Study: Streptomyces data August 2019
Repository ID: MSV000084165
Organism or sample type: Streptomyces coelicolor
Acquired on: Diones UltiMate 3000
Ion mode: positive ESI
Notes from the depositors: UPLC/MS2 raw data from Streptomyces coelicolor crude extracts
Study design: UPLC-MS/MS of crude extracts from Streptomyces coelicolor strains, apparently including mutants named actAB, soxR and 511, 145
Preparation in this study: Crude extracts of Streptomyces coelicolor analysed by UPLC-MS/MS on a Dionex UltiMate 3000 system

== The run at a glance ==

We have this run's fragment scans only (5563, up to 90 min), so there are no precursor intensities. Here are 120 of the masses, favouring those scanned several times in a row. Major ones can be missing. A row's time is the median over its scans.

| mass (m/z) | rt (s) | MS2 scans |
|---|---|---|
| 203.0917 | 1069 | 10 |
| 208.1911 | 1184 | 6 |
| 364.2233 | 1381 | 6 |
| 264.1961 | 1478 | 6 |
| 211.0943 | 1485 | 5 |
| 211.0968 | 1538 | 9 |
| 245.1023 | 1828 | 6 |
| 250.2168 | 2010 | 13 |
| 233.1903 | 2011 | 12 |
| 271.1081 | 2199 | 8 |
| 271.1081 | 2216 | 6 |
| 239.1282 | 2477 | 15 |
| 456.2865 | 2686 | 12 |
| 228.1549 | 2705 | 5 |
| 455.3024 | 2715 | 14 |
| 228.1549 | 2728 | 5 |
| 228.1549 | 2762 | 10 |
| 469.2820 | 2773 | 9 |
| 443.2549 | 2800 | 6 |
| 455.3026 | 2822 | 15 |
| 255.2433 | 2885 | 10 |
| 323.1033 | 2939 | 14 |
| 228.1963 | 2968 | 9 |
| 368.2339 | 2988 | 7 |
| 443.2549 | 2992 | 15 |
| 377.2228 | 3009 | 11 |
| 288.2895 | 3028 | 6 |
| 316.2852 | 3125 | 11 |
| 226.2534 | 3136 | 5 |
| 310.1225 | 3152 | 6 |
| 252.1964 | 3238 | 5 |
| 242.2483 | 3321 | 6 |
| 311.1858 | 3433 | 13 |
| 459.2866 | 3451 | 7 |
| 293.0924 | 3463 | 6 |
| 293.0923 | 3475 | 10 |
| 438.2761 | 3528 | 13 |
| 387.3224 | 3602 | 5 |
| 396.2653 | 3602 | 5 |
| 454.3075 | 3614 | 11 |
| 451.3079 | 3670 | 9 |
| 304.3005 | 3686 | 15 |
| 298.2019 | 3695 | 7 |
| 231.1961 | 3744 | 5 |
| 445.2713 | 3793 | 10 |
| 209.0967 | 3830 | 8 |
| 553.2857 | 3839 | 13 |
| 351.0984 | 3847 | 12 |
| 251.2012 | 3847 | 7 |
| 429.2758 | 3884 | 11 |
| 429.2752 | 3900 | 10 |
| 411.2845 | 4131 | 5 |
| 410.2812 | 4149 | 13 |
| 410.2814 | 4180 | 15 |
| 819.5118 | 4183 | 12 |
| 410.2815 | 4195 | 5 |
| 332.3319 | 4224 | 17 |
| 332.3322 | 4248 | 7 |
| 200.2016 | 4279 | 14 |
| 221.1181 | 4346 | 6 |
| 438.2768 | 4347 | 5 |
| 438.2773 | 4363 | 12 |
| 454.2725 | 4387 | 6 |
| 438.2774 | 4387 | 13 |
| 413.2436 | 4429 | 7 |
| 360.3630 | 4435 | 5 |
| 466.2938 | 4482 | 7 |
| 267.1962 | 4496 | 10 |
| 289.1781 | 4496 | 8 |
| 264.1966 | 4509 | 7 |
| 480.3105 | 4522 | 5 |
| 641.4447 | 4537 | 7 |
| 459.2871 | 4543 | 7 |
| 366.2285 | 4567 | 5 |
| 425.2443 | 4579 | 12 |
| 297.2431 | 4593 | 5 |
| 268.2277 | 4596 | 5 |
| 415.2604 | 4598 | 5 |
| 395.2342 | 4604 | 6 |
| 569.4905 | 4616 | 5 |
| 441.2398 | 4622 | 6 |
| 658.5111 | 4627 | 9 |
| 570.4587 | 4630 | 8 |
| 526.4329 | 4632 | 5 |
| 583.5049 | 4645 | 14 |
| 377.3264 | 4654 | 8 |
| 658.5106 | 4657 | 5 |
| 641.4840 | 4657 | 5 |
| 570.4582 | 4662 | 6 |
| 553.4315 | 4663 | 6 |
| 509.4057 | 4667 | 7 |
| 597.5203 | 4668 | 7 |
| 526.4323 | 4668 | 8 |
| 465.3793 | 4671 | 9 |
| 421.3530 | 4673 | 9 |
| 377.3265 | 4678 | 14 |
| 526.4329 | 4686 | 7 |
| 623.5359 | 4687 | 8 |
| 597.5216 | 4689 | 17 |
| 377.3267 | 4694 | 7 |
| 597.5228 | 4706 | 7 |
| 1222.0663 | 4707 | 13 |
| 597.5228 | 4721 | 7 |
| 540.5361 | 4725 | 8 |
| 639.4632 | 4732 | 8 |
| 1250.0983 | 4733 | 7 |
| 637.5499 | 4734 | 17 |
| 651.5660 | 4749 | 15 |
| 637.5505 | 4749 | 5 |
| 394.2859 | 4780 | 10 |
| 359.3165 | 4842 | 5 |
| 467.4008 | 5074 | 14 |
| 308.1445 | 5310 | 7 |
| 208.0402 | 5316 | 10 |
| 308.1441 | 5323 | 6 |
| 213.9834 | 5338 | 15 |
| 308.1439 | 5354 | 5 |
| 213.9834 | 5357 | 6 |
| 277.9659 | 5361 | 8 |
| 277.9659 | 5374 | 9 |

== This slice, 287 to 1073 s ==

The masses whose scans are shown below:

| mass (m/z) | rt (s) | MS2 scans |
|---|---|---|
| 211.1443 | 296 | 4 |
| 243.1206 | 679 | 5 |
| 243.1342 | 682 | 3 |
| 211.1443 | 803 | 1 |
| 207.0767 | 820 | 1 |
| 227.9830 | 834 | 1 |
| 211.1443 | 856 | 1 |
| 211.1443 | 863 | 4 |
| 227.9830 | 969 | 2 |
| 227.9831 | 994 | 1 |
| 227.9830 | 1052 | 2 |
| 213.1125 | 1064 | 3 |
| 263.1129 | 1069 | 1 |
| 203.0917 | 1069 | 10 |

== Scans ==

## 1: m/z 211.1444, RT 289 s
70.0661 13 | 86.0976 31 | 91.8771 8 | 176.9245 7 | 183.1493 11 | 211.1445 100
Likely Cyclo(proline-leucine), CC(C)CC1NC(=O)C2CCCN2C1=O or a close isomer (C11H18N2O2, [M+H]+). Likely class: Carboxylic acids and derivatives.
Peaks:
  211.1445 C11H19N2O2+ precursor
  183.1493 C10H19N2O+
  86.0976 C5H12N+
  70.0661 C4H8N+
Candidates for C11H18N2O2 [M+H]+, with the chance of each:
  Cyclo(proline-leucine), CC(C)CC1NC(=O)C2CCCN2C1=O: 0.48
  other: 0.52

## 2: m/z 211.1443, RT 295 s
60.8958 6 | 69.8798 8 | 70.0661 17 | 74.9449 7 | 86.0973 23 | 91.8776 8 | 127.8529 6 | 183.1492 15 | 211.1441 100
C11H19N2O2+; most likely C11H18N2O2 as [M+H]+. No structure assigned. Likely class: Carboxylic acids and derivatives.
Peaks:
  211.1441 C11H19N2O2+ precursor
  183.1492 C10H19N2O+
  86.0973 C5H12N+
  70.0661 C4H8N+
Candidates for C11H18N2O2 [M+H]+, with the chance of each:
  Cyclo(proline-leucine), CC(C)CC1NC(=O)C2CCCN2C1=O: 0.49
  other: 0.51

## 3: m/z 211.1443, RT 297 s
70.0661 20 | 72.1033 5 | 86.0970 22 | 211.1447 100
[M+H]+ of C11H18N2O2; a weak lead is Cyclo(proline-leucine), CC(C)CC1NC(=O)C2CCCN2C1=O or something close to it. Likely class: Carboxylic acids and derivatives.
Peaks:
  211.1447 C11H19N2O2+ precursor
  86.0970 C5H12N+
  70.0661 C4H8N+
Candidates for C11H18N2O2 [M+H]+, with the chance of each:
  Cyclo(proline-leucine), CC(C)CC1NC(=O)C2CCCN2C1=O: 0.41
  other: 0.59

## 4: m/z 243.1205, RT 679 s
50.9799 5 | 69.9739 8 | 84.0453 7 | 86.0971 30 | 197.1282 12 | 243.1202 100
Formula: undetermined. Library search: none.

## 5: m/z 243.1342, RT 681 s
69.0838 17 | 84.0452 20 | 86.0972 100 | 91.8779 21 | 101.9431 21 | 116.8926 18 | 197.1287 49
C11H19N2O4+; most likely C11H18N2O4 as [M+H]+. No structure assigned. Likely class: Carboxylic acids and derivatives.
Peaks:
  197.1287 C10H17N2O2+
  86.0972 C5H12N+
  84.0452 C4H6NO+
Candidates for C11H18N2O4 [M+H]+, with the chance of each:
  CC(C)CC1NC(=O)C(CCC(=O)O)NC1=O: 0.18
  other: 0.82

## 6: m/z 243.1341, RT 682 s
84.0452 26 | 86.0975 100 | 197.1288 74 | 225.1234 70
C11H19N2O4+; most likely C11H18N2O4 as [M+H]+. No structure assigned. Likely class: Carboxylic acids and derivatives.
Peaks:
  225.1234 C11H17N2O3+
  197.1288 C10H17N2O2+
  86.0975 C5H12N+
  84.0452 C4H6NO+
Candidates for C11H18N2O4 [M+H]+, with the chance of each:
  3-(5-butan-2-yl-3,6-dioxopiperazin-2-yl)propanoic acid, CCC(C)C1NC(=O)C(CCC(=O)O)NC1=O: 0.07
  PyroglutamylIsoleucine, CCC(C)C(NC(=O)C1CCC(=O)N1)C(=O)O: 0.06
  Pyroglutamylleucine, CC(C)CC(NC(=O)C1CCC(=O)N1)C(=O)O: 0.05
  other: 0.82

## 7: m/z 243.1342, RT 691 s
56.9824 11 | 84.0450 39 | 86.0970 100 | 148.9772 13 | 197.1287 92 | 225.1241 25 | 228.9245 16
C11H19N2O4+; most likely C11H18N2O4 as [M+H]+. No structure assigned. Likely class: Carboxylic acids and derivatives.
Peaks:
  225.1241 C11H17N2O3+
  197.1287 C10H17N2O2+
  86.0970 C5H12N+
  84.0450 C4H6NO+
Candidates for C11H18N2O4 [M+H]+, with the chance of each:
  3-(5-butan-2-yl-3,6-dioxopiperazin-2-yl)propanoic acid, CCC(C)C1NC(=O)C(CCC(=O)O)NC1=O: 0.07
  PyroglutamylIsoleucine, CCC(C)C(NC(=O)C1CCC(=O)N1)C(=O)O: 0.06
  Pyroglutamylleucine, CC(C)CC(NC(=O)C1CCC(=O)N1)C(=O)O: 0.05
  other: 0.82

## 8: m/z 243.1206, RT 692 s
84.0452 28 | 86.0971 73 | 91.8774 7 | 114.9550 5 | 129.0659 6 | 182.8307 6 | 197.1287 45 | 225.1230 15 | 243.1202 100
Formula: undetermined. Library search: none.

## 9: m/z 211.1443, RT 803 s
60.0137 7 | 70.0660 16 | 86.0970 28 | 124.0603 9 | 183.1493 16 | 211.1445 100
[M+H]+ of C11H18N2O2; a weak lead is Cyclo(proline-leucine), CC(C)CC1NC(=O)C2CCCN2C1=O or something close to it. Likely class: Carboxylic acids and derivatives.
Peaks:
  211.1445 C11H19N2O2+ precursor
  183.1493 C10H19N2O+
  86.0970 C5H12N+
  70.0660 C4H8N+
Candidates for C11H18N2O2 [M+H]+, with the chance of each:
  Cyclo(proline-leucine), CC(C)CC1NC(=O)C2CCCN2C1=O: 0.48
  other: 0.52

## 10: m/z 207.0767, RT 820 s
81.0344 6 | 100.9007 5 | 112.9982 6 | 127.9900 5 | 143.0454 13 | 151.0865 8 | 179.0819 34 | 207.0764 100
Best ion formula, uncertain: C10H11N2O3+.
Peaks:
  207.0764 C10H11N2O3+ precursor
  179.0819 C9H11N2O2+
  151.0865 C8H11N2O+
  143.0454 C5H7N2O3+
  112.9982 C3HN2O3+
  81.0344 C5H5O+

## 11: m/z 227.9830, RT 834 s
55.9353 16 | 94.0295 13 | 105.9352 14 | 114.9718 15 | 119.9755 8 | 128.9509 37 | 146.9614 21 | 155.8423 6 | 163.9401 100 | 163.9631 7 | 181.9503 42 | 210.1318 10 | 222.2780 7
Reads as inorganic or metal-containing ion.

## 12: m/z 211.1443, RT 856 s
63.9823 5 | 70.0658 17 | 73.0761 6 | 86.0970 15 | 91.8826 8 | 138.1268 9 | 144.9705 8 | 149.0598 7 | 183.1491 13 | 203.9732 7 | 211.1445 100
[M+H]+ of C11H18N2O2; a weak lead is Cyclo(proline-leucine), CC(C)CC1NC(=O)C2CCCN2C1=O or something close to it. Likely class: Carboxylic acids and derivatives.
Peaks:
  211.1445 C11H19N2O2+ precursor
  183.1491 C10H19N2O+
  86.0970 C5H12N+
  73.0761 C3H9N2+
  70.0658 C4H8N+

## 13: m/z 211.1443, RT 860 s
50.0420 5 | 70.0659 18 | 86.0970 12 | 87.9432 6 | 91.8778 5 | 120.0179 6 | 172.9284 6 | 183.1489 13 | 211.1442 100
[M+H]+ of C11H18N2O2; a weak lead is Cyclo(proline-leucine), CC(C)CC1NC(=O)C2CCCN2C1=O or something close to it. Likely class: Carboxylic acids and derivatives.
Peaks:
  211.1442 C11H19N2O2+ precursor
  183.1489 C10H19N2O+
  86.0970 C5H12N+
  70.0659 C4H8N+

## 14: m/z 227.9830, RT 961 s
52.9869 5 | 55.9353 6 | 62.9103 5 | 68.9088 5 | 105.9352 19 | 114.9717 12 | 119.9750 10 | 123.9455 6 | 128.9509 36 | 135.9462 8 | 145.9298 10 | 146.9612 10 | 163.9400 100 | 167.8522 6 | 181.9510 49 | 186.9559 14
Reads as inorganic or metal-containing ion.

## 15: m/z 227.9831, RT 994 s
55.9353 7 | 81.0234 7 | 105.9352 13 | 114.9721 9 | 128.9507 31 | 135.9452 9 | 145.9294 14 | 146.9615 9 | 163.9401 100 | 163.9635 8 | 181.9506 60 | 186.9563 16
Reads as inorganic or metal-containing ion.

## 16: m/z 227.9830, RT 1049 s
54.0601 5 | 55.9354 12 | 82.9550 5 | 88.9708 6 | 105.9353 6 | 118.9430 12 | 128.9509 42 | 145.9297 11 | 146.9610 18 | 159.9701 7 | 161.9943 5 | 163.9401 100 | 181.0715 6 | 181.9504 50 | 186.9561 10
Reads as inorganic or metal-containing ion.

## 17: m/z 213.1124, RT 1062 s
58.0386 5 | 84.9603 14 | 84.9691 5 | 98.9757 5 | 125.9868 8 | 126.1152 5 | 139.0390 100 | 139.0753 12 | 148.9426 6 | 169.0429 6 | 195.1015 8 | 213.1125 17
C11H17O4+; most likely C11H16O4 as [M+H]+. No structure assigned. A better scan would help confirm this.
Peaks:
  213.1125 C11H17O4+ precursor
  195.1015 C11H15O3+
  139.0753 C8H11O2+
  139.0390 C7H7O3+
Candidates for C11H16O4 [M+H]+, with the chance of each:
  Germicidin O, Cc1c(C(C)C(C)O)oc(=O)c(C)c1O: 0.18
  Germicidin N, CCc1c(O)cc(C(C)C(C)O)oc1=O: 0.14
  other: 0.68

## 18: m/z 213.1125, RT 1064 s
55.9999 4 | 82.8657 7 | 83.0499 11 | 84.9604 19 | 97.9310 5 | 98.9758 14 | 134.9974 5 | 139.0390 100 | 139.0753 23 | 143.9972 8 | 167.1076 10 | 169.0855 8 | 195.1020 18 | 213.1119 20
C11H17O4+; most likely C11H16O4 as [M+H]+. No structure assigned.
Peaks:
  213.1119 C11H17O4+ precursor
  195.1020 C11H15O3+
  169.0855 C9H13O3+
  167.1076 C10H15O2+
  139.0753 C8H11O2+
  139.0390 C7H7O3+
  83.0499 C5H7O+
Candidates for C11H16O4 [M+H]+, with the chance of each:
  Germicidin O, Cc1c(C(C)C(C)O)oc(=O)c(C)c1O: 0.22
  Germicidin N, CCc1c(O)cc(C(C)C(C)O)oc1=O: 0.17
  other: 0.61

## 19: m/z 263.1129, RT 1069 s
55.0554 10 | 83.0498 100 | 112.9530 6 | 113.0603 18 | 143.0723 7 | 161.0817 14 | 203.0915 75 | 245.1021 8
C11H19O7+; most likely C11H18O7 as [M+H]+. No structure assigned. Likely class: Carboxylic acids and derivatives.
Peaks:
  245.1021 C11H17O6+
  203.0915 C9H15O5+
  161.0817 C7H13O4+
  113.0603 C6H9O2+
  83.0498 C5H7O+
Candidates for C11H18O7 [M+H]+, with the chance of each:
  [2,2-bis(acetyloxymethyl)-3-hydroxypropyl] acetate, CC(=O)OCC(CO)(COC(C)=O)COC(C)=O (in silico): 0.16
  other: 0.84

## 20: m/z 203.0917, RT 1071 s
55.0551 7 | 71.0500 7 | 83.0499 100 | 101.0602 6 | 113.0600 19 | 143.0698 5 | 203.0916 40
Ion formula C9H15O5+; adduct and structure open. Likely class: Carboxylic acids and derivatives.
Peaks:
  203.0916 C9H15O5+ precursor
  143.0698 C7H11O3+
  113.0600 C6H9O2+
  101.0602 C5H9O2+
  83.0499 C5H7O+
  71.0500 C4H7O+
  55.0551 C4H7+

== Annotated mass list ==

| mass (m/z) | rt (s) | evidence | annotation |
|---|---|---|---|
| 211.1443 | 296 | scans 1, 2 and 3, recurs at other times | likely Cyclo(proline-leucine) or an isomer, C11H18N2O2 [M+H]+ (perhaps background, or a peak's tail) |
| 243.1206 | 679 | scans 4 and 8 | no label |
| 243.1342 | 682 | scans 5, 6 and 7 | probably C11H18N2O4 [M+H]+ |
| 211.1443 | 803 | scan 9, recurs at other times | tentatively Cyclo(proline-leucine) or an isomer, C11H18N2O2 [M+H]+ (perhaps background, or a peak's tail) |
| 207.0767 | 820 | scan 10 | tentatively C10H11N2O3+ |
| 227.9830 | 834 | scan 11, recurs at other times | probably an inorganic or metal-containing ion (perhaps background, or a peak's tail) |
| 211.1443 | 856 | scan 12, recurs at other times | tentatively Cyclo(proline-leucine) or an isomer, C11H18N2O2 [M+H]+ (perhaps background, or a peak's tail) |
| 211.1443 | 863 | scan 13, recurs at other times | tentatively Cyclo(proline-leucine) or an isomer, C11H18N2O2 [M+H]+ (perhaps background, or a peak's tail) |
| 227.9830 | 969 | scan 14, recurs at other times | probably an inorganic or metal-containing ion (perhaps background, or a peak's tail) |
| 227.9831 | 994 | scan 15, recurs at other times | probably an inorganic or metal-containing ion (perhaps background, or a peak's tail) |
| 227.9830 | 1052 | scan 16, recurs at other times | probably an inorganic or metal-containing ion (perhaps background, or a peak's tail) |
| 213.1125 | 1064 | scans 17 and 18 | probably C11H16O4 [M+H]+ |
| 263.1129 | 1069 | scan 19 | probably C11H18O7 [M+H]+ |
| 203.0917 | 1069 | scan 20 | C9H15O5+ |